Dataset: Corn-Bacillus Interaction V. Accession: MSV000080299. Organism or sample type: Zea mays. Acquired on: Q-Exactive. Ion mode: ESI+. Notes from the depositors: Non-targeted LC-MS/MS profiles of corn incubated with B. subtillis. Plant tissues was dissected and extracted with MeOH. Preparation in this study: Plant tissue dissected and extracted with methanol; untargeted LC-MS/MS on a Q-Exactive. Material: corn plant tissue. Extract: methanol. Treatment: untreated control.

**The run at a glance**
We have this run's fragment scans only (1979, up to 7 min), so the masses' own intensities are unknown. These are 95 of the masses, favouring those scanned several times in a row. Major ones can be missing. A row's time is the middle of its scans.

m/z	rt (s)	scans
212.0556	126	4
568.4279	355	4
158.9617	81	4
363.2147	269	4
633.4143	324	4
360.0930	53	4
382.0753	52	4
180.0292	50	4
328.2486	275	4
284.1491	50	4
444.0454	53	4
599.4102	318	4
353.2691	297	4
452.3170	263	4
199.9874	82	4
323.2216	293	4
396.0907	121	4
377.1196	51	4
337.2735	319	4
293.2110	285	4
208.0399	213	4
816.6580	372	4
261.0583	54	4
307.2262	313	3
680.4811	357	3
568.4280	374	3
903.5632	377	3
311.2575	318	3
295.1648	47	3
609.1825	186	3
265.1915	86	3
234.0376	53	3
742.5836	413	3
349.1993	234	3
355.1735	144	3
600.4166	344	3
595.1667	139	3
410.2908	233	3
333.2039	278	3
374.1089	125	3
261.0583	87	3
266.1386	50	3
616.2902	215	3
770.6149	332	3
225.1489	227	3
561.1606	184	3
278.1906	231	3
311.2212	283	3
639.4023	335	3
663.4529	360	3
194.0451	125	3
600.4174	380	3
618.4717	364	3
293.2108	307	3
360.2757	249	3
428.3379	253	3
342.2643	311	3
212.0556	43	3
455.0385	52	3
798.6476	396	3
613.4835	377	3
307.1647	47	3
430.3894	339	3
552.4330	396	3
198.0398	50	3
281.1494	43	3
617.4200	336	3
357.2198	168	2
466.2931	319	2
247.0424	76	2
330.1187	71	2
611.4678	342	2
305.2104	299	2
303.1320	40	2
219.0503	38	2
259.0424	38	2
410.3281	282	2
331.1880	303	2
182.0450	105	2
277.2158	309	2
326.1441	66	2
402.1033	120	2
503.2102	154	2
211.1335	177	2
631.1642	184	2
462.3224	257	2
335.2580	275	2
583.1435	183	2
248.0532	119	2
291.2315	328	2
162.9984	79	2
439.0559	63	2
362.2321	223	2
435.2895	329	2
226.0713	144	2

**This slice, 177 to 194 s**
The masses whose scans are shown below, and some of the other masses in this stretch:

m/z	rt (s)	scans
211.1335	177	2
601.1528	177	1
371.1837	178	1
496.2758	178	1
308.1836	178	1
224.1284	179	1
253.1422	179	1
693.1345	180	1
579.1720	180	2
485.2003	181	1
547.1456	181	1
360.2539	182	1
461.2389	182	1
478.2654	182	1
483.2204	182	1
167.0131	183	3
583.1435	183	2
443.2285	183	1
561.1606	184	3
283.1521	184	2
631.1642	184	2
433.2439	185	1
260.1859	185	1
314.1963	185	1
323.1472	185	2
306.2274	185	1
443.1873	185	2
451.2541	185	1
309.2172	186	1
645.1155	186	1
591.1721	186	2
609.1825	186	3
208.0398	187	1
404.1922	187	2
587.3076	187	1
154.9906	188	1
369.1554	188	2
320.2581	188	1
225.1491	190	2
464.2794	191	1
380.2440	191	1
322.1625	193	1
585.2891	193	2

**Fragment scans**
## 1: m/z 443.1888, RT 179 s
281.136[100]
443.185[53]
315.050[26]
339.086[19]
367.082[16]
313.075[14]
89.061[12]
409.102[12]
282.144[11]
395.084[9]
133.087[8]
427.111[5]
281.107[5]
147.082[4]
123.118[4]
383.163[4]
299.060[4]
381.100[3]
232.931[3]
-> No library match. Formula: undetermined. Neutral losses: C6H10O5 to 281.136. Low-mass fragments fit 89.061 C4H9O2+.

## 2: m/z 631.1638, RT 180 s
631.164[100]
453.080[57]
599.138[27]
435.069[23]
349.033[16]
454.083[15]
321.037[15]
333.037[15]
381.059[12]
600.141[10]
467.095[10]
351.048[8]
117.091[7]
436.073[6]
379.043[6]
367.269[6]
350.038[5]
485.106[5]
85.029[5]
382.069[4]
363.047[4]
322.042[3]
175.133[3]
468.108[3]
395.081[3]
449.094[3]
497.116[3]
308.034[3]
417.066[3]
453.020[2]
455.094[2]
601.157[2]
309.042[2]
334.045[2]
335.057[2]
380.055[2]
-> Ion C28H32NaO15+, likely [M+Na]+ of C28H32O15; structure open.
Assigned peaks: m/z 85.029 C4H5O2+; m/z 117.091 C6H13O2+; m/z 175.133 C9H19O3+; m/z 321.037 C16H10NaO6+; m/z 333.037 C17H10NaO6+; m/z 349.033 C17H10NaO7+; m/z 351.048 C17H12NaO7+; m/z 363.047 C18H12NaO7+; m/z 379.043 C18H12NaO8+; m/z 435.069 C21H16NaO9+ loss of C7H16O6; m/z 449.094 C17H21O14+ loss of C11H11NaO; m/z 453.080 C21H18NaO10+ loss of C7H14O5; m/z 455.094 C21H20NaO10+ loss of C7H12O5; m/z 467.095 C22H20NaO10+ loss of C6H12O5; m/z 485.106 C22H22NaO11+ loss of C6H10O4; m/z 599.138 C27H28NaO14+ loss of CH4O; m/z 601.157 C27H30NaO14+ loss of CH2O; m/z 631.164 C28H32NaO15+ precursor

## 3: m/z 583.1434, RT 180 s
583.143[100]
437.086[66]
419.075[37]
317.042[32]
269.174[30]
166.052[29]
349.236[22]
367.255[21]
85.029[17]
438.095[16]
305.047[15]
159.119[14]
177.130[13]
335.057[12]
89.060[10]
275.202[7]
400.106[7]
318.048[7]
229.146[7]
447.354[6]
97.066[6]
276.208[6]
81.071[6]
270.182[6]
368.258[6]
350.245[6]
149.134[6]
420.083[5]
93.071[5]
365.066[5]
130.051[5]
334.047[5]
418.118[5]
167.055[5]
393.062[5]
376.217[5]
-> Ion C27H28NaO13+, likely [M+Na]+ of C27H28O13; structure open.
Assigned peaks: m/z 81.071 C6H9+; m/z 85.029 C4H5O2+; m/z 89.060 C4H9O2+; m/z 93.071 C7H9+; m/z 97.066 C6H9O+; m/z 317.042 C17H10NaO5+; m/z 365.066 C20H13O7+; m/z 419.075 C21H16NaO8+ loss of C6H12O5; m/z 437.086 C21H18NaO9+ loss of C6H10O4; m/z 583.143 C27H28NaO13+ precursor
Possible structures for C27H28O13 [M+Na]+ (probability): Apimaysin, CC1OC(c2c(O)cc3oc(-c4ccc(O)cc4)cc(=O)c3c2O)C(OC2OC(C)C(O)C(O)C2O)C(O)C1=O 0.07; CC1OC(c2c(O)cc(O)c3c(=O)cc(-c4ccc(O)cc4)oc23)C(OC2OC(C)C(O)C(O)C2O)C(O)C1=O (in silico) 0.03; not listed 0.90

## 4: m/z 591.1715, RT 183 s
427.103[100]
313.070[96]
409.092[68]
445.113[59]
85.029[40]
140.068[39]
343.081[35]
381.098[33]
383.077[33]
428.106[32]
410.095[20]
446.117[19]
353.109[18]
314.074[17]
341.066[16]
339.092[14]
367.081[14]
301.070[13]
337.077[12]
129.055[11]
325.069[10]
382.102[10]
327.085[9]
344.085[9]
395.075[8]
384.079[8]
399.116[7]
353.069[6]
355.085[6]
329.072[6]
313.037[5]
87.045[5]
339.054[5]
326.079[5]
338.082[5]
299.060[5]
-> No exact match. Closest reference: Cassiaoccidentalin A, CC1OC(c2c(O)cc3oc(-c4ccc(O)cc4)cc(=O)c3c2O)C(OC2OC(C)C(O)C(O)C2O)C(=O)C1O ([M+H]+ 561.1603), shifted by +30.0106 (+CH2O). (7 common, 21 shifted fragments) Formula C28H30O14, [M+H]+. The link is tentative.
Assigned peaks: m/z 85.029 C4H5O2+; m/z 129.055 C6H9O3+; m/z 299.060 C9H15O11+; m/z 301.070 C16H13O6+; m/z 313.070 C17H13O6+; m/z 325.069 C18H13O6+; m/z 327.085 C18H15O6+; m/z 329.072 C10H17O12+; m/z 337.077 C12H17O11+; m/z 339.092 C12H19O11+; m/z 341.066 C18H13O7+; m/z 343.081 C18H15O7+; m/z 367.081 C20H15O7+; m/z 381.098 C21H17O7+; m/z 383.077 C20H15O8+; m/z 409.092 C22H17O8+ loss of C6H14O6; m/z 427.103 C22H19O9+ loss of C6H12O5; m/z 445.113 C22H21O10+ loss of C6H10O4

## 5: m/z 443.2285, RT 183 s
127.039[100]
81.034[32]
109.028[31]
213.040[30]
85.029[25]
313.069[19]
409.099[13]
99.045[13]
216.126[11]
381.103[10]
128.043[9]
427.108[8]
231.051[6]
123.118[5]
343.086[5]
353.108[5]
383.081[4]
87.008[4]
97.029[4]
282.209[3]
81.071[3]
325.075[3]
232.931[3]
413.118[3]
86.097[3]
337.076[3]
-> Composition C22H35O9+; not identified further.
Assigned peaks: m/z 81.034 C5H5O+; m/z 85.029 C4H5O2+; m/z 99.045 C5H7O2+; m/z 109.028 C6H5O2+; m/z 127.039 C6H7O3+; m/z 213.040 C9H9O6+; m/z 231.051 C9H11O7+

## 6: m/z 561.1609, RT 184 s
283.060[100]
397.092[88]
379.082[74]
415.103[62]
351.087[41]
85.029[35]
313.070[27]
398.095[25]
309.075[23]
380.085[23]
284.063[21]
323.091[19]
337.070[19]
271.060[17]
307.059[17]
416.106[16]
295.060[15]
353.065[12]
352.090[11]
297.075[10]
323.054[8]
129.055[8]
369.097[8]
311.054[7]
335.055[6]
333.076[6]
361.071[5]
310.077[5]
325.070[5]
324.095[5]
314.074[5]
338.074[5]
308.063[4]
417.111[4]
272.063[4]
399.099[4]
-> Appears at about the same time as scan 3, and together they fit one molecule, C27H28O13, as [M+Na]+ there and [M+H]+ here. [M+H]+ of C27H28O13: cassiaoccidentalin A, CC1OC(c2c(O)cc3oc(-c4ccc(O)cc4)cc(=O)c3c2O)C(OC2OC(C)C(O)C(O)C2O)C(=O)C1O, or an isomer much like it.
Assigned peaks: m/z 85.029 C4H5O2+; m/z 129.055 C6H9O3+; m/z 271.060 C15H11O5+; m/z 283.060 C16H11O5+; m/z 295.060 C17H11O5+; m/z 297.075 C17H13O5+; m/z 307.059 C18H11O5+; m/z 309.075 C18H13O5+; m/z 311.054 C17H11O6+; m/z 313.070 C17H13O6+; m/z 323.054 C18H11O6+; m/z 323.091 C19H15O5+; m/z 325.070 C18H13O6+; m/z 333.076 C20H13O5+; m/z 335.055 C19H11O6+; m/z 337.070 C19H13O6+; m/z 351.087 C20H15O6+; m/z 353.065 C19H13O7+; m/z 369.097 C20H17O7+ loss of C7H12O6; m/z 379.082 C21H15O7+ loss of C6H14O6; m/z 397.092 C21H17O8+ loss of C6H12O5; m/z 415.103 C21H19O9+ loss of C6H10O4
Possible structures for C27H28O13 [M+H]+ (probability): cassiaoccidentalin A, CC1OC(c2c(O)cc3oc(-c4ccc(O)cc4)cc(=O)c3c2O)C(OC2OC(C)C(O)C(O)C2O)C(=O)C1O 0.17; CC1OC(c2c(O)cc(O)c3c(=O)cc(-c4ccc(O)cc4)oc23)C(OC2OC(C)C(O)C(O)C2O)C(=O)C1O 0.04; not listed 0.79

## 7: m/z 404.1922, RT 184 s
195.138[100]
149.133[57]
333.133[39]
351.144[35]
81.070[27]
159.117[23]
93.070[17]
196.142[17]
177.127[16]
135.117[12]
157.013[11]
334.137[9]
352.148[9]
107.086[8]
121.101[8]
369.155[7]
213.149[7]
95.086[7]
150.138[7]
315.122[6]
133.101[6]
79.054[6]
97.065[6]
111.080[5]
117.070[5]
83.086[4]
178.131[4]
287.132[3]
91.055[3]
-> Ion C18H30NO9+, likely [M+NH4]+ of C18H26O9; structure open.
Assigned peaks: m/z 79.054 C6H7+; m/z 81.070 C6H9+; m/z 83.086 C6H11+; m/z 93.070 C7H9+; m/z 95.086 C7H11+; m/z 97.065 C6H9O+; m/z 107.086 C8H11+; m/z 111.080 C7H11O+; m/z 117.070 C9H9+; m/z 133.101 C10H13+; m/z 135.117 C10H15+; m/z 149.133 C11H17+; m/z 157.013 C6H5O5+; m/z 159.117 C12H15+; m/z 177.127 C12H17O+; m/z 195.138 C12H19O2+; m/z 213.149 C12H21O3+ loss of C6H9NO6; m/z 315.122 C18H19O5+; m/z 333.133 C18H21O6+; m/z 351.144 C18H23O7+ loss of 2 H2O + NH3; m/z 369.155 C18H25O8+ loss of H2O + NH3

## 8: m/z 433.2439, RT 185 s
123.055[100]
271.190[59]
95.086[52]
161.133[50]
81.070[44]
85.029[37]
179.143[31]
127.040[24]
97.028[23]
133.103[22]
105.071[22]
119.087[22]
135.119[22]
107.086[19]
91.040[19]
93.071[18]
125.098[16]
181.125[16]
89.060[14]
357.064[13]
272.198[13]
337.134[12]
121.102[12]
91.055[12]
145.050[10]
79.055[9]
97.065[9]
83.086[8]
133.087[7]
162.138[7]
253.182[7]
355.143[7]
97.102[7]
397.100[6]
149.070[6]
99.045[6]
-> Composition C21H37O9+; not identified further. This ion alone may not settle the call.
Assigned peaks: m/z 79.055 C6H7+; m/z 81.070 C6H9+; m/z 83.086 C6H11+; m/z 85.029 C4H5O2+; m/z 89.060 C4H9O2+; m/z 91.040 C3H7O3+; m/z 91.055 C7H7+; m/z 93.071 C7H9+; m/z 95.086 C7H11+; m/z 97.028 C5H5O2+; m/z 97.065 C6H9O+; m/z 97.102 C7H13+; m/z 99.045 C5H7O2+; m/z 107.086 C8H11+; m/z 127.040 C6H7O3+; m/z 133.087 C6H13O3+; m/z 145.050 C6H9O4+; m/z 161.133 C12H17+; m/z 179.143 C12H19O+; m/z 271.190 C15H27O4+ loss of C6H10O5

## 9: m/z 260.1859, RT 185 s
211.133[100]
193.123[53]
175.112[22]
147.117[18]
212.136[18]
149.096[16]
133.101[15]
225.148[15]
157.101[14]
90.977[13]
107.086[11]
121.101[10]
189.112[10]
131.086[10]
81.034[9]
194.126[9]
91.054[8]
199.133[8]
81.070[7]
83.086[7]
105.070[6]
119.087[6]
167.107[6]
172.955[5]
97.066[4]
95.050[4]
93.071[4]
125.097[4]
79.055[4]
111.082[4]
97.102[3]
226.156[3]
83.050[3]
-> Ion C13H26NO4+, likely [M+NH4]+ of C13H22O4; structure open.
Assigned peaks: m/z 81.034 C5H5O+; m/z 81.070 C6H9+ loss of C7H17NO4; m/z 83.086 C6H11+ loss of C7H15NO4; m/z 91.054 C7H7+; m/z 95.050 C6H7O+; m/z 97.066 C6H9O+ loss of C7H17NO3; m/z 105.070 C8H9+; m/z 107.086 C8H11+; m/z 131.086 C10H11+; m/z 133.101 C10H13+; m/z 147.117 C11H15+; m/z 149.096 C10H13O+; m/z 157.101 C12H13+; m/z 167.107 C10H15O2+; m/z 175.112 C12H15O+; m/z 189.112 C9H17O4+ loss of C4H9N; m/z 193.123 C12H17O2+; m/z 199.133 C11H19O3+ loss of C2H7NO; m/z 211.133 C12H19O3+; m/z 225.148 C13H21O3+ loss of H2O + NH3

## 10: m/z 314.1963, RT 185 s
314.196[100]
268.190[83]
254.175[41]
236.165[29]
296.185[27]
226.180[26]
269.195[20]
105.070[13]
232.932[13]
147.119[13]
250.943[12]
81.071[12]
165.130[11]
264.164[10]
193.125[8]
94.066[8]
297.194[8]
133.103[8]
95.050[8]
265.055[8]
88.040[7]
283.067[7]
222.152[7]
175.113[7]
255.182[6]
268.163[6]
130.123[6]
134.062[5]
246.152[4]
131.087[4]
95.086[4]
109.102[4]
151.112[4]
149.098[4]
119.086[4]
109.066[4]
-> Best ion formula, uncertain: C16H28NO5+.
Assigned peaks: m/z 81.071 C6H9+; m/z 88.040 C3H6NO2+; m/z 94.066 C6H8N+; m/z 95.050 C6H7O+; m/z 95.086 C7H11+; m/z 105.070 C8H9+; m/z 109.102 C8H13+; m/z 119.086 C9H11+ loss of C7H17NO5; m/z 130.123 C7H16NO+ loss of C9H12O4; m/z 151.112 C10H15O+ loss of C6H13NO4; m/z 226.180 C13H24NO2+ loss of C3H4O3; m/z 236.165 C14H22NO2+ loss of C2H6O3; m/z 254.175 C14H24NO3+ loss of C2H4O2; m/z 268.190 C15H26NO3+ loss of CH2O2; m/z 296.185 C16H26NO4+ loss of H2O; m/z 314.196 C16H28NO5+ precursor

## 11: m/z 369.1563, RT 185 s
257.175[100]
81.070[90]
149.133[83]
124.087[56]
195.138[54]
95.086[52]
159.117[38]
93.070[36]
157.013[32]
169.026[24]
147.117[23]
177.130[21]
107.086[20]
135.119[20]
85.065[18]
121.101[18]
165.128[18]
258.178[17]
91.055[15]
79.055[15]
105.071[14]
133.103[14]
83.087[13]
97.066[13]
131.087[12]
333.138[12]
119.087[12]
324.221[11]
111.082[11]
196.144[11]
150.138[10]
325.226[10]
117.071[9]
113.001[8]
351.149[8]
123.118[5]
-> Appears at about the same time as scan 7, and together they fit one molecule, C18H26O9, as [M+NH4]+ there and [M+H-H2O]+ here. Without that clue: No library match. Candidate ion formulas, none certain: C19H21N4O4+, score 0.53. The first would be C19H20N4O4 as [M+H]+. Under C19H21N4O4+: assigned ions: 165.128 C11H17O+, 159.117 C12H15+, 149.133 C11H17+, 147.117 C11H15+, 124.087 C6H10N3+, 107.086 C8H11+, 97.066 C6H9O+, 95.086 C7H11+, 93.070 C7H9+, 91.055 C7H7+, 85.065 C5H9O+, 83.087 C6H11+, 81.070 C6H9+, 79.055 C6H7+.

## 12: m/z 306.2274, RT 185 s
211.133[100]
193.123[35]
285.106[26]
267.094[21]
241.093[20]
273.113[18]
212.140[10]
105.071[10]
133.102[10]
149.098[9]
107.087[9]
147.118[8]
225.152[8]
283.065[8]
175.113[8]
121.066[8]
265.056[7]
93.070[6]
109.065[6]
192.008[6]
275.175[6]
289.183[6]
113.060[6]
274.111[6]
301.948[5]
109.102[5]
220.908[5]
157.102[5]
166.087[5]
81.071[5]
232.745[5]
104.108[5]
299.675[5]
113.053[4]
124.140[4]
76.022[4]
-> Best ion formula, uncertain: C15H32NO5+. This spectrum alone may not be enough to confirm it.
Assigned peaks: m/z 81.071 C6H9+; m/z 93.070 C7H9+; m/z 105.071 C8H9+; m/z 107.087 C8H11+; m/z 109.065 C7H9O+; m/z 113.060 C6H9O2+; m/z 121.066 C8H9O+; m/z 133.102 C10H13+; m/z 157.102 C12H13+; m/z 166.087 C9H12NO2+; m/z 193.123 C12H17O2+; m/z 211.133 C12H19O3+

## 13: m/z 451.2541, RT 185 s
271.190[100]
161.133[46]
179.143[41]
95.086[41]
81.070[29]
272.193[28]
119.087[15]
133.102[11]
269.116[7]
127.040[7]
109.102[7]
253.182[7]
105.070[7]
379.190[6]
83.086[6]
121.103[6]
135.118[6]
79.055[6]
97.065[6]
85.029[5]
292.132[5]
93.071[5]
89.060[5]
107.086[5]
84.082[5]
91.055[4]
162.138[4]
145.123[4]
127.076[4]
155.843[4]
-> Ion C21H39O10+, likely [M+H]+ of C21H38O10; structure open.
Assigned peaks: m/z 79.055 C6H7+; m/z 81.070 C6H9+; m/z 83.086 C6H11+; m/z 85.029 C4H5O2+; m/z 89.060 C4H9O2+; m/z 93.071 C7H9+; m/z 95.086 C7H11+; m/z 97.065 C6H9O+; m/z 105.070 C8H9+; m/z 107.086 C8H11+; m/z 127.040 C6H7O3+; m/z 133.102 C10H13+; m/z 135.118 C10H15+; m/z 161.133 C12H17+; m/z 179.143 C12H19O+; m/z 271.190 C15H27O4+ loss of C6H12O6

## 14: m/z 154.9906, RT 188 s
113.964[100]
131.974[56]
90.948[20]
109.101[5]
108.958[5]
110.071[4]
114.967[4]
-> Reads as iron adduct ion (FeC4H7N2O+).

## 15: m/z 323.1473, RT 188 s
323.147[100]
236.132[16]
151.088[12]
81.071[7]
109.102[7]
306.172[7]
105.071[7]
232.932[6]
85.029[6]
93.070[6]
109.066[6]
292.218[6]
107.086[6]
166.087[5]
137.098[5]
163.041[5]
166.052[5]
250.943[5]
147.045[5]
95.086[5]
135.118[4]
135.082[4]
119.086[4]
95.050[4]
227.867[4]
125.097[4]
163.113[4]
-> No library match. Formula: undetermined. Low-mass fragments fit 163.113 C11H15O+, 119.086 C9H11+, 109.102 C8H13+, 109.066 C7H9O+, 107.086 C8H11+, 105.071 C8H9+, 95.086 C7H11+, 95.050 C6H7O+, 93.070 C7H9+, 85.029 C4H5O2+, 81.071 C6H9+.

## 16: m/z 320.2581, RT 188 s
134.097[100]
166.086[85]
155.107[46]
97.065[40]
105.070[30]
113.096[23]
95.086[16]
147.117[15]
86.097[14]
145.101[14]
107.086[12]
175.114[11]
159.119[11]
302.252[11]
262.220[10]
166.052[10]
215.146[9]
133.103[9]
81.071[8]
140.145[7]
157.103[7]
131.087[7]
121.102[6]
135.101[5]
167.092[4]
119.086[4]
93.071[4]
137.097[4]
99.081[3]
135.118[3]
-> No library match. Candidate ion formulas, none certain: C20H34NO2+, score 0.58. Under C20H34NO2+: fragments: 166.086 C9H12NO2+, 155.107 C9H15O2+, 147.117 C11H15+, 145.101 C11H13+, 134.097 C9H12N+, 113.096 C7H13O+, 107.086 C8H11+, 105.070 C8H9+, 97.065 C6H9O+, 95.086 C7H11+, 86.097 C5H12N+, 81.071 C6H9+.

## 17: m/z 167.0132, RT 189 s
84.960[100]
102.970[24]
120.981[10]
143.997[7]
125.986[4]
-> Likely inorganic or metal-containing ion.

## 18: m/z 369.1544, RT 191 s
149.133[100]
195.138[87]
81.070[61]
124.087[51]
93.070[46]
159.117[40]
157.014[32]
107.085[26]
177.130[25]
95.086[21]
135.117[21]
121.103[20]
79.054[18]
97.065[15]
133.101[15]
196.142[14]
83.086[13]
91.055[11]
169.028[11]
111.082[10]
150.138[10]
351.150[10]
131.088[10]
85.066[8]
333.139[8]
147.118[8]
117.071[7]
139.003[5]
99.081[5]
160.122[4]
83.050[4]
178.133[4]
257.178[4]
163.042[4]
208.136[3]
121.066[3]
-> Comes out with scan 7, and the two masses fit one molecule, C18H26O9, as [M+NH4]+ there and [M+H-H2O]+ here. Going by this scan only: Best ion formula, uncertain: C16H26NaO8+. This spectrum alone may not be enough to confirm it.
Assigned peaks: m/z 79.054 C6H7+; m/z 81.070 C6H9+; m/z 83.086 C6H11+; m/z 85.066 C5H9O+; m/z 91.055 C7H7+; m/z 93.070 C7H9+; m/z 95.086 C7H11+; m/z 97.065 C6H9O+; m/z 99.081 C6H11O+; m/z 107.085 C8H11+; m/z 117.071 C9H9+; m/z 133.101 C10H13+; m/z 135.117 C10H15+; m/z 149.133 C11H17+; m/z 157.014 C6H5O5+; m/z 159.117 C12H15+; m/z 195.138 C12H19O2+ loss of C4H7NaO6

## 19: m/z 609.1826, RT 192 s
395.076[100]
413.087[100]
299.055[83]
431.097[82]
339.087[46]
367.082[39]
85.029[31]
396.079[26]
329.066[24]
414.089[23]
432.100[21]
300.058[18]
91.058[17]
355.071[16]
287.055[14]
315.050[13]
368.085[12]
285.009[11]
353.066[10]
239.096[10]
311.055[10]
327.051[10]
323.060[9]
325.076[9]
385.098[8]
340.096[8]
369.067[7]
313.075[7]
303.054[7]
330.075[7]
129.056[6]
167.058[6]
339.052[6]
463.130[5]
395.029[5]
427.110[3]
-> This mass peaks at the same time as that of scan 2, and together they fit one molecule, C28H32O15, as [M+Na]+ there and [M+H]+ here. That would make the ion C28H33O15+.
Assigned peaks: m/z 85.029 C4H5O2+; m/z 285.009 C7H9O12+; m/z 287.055 C15H11O6+; m/z 299.055 C16H11O6+; m/z 303.054 C8H15O12+; m/z 311.055 C17H11O6+; m/z 315.050 C16H11O7+; m/z 323.060 C11H15O11+; m/z 325.076 C11H17O11+; m/z 327.051 C17H11O7+; m/z 329.066 C17H13O7+; m/z 339.052 C18H11O7+; m/z 339.087 C19H15O6+; m/z 353.066 C19H13O7+; m/z 367.082 C20H15O7+; m/z 369.067 C12H17O13+; m/z 385.098 C13H21O13+; m/z 413.087 C21H17O9+ loss of C7H16O6; m/z 431.097 C21H19O10+ loss of C7H14O5

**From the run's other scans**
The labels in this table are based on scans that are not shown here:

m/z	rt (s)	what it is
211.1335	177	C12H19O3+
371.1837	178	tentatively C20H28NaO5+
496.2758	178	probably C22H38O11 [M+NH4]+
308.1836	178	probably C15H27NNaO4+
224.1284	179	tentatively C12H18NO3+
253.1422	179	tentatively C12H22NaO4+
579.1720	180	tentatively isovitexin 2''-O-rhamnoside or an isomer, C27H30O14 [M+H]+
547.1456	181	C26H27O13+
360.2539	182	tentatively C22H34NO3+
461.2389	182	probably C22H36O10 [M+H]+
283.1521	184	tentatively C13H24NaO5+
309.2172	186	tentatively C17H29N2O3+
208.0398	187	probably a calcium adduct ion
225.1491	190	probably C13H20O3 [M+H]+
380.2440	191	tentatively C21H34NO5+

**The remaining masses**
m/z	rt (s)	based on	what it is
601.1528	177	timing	probably [M+Na]+ of the molecule that gives 579.1720 (tentatively isovitexin 2''-O-rhamnoside or an isomer)
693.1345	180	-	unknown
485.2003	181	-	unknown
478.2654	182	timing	probably [M+NH4]+ of the molecule that gives 461.2389 (C22H36O10)
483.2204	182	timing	probably [M+Na]+ of the molecule that gives 461.2389 (C22H36O10)
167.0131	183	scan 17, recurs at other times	probably an inorganic or metal-containing ion (perhaps background, or a peak's tail)
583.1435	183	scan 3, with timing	probably [M+Na]+ of the molecule that gives 561.1606 (cassiaoccidentalin A or an isomer)
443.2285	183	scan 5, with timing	probably [M+H-H2O]+ of the molecule that gives 461.2389 (C22H36O10)
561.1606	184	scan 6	cassiaoccidentalin A or an isomer, C27H28O13 [M+H]+
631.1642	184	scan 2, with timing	probably [M+Na]+ of the molecule that gives 609.1825 (C28H32O15)
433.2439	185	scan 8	probably C21H37O9+
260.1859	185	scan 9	probably C13H22O4 [M+NH4]+
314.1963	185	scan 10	tentatively C16H28NO5+
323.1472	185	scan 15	unknown
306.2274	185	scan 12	tentatively C15H32NO5+
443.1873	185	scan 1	unknown
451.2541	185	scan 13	probably C21H38O10 [M+H]+
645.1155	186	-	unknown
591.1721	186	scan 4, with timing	probably [M+H-H2O]+ of the molecule that gives 609.1825 (C28H32O15)
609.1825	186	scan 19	probably C28H32O15 [M+H]+
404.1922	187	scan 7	probably C18H26O9 [M+NH4]+
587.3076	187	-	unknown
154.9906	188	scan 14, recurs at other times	probably an iron adduct ion (perhaps background, or a peak's tail)
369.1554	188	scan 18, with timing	tentatively C16H26NaO8+, though it may just be [M+H-H2O]+ of the molecule that gives 404.1922 (C18H26O9)
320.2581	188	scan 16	unknown
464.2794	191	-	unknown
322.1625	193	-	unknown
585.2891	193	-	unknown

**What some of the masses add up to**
- At 180 s, 2 masses probably come from one molecule, tentatively isovitexin 2''-O-rhamnoside or an isomer (C27H30O14): 579.1720 [M+H]+ and 601.1528 [M+Na]+.
- At 182 s, 4 masses probably come from one molecule, C22H36O10: 461.2389 [M+H]+, 483.2204 [M+Na]+, 478.2654 [M+NH4]+ and 443.2285 [M+H-H2O]+.
- At 184 s, 2 masses probably come from one molecule, cassiaoccidentalin A or an isomer (C27H28O13): 561.1606 [M+H]+ and 583.1435 [M+Na]+.
- At 186 s, 3 masses probably come from one molecule, C28H32O15: 609.1825 [M+H]+, 631.1642 [M+Na]+ and 591.1721 [M+H-H2O]+.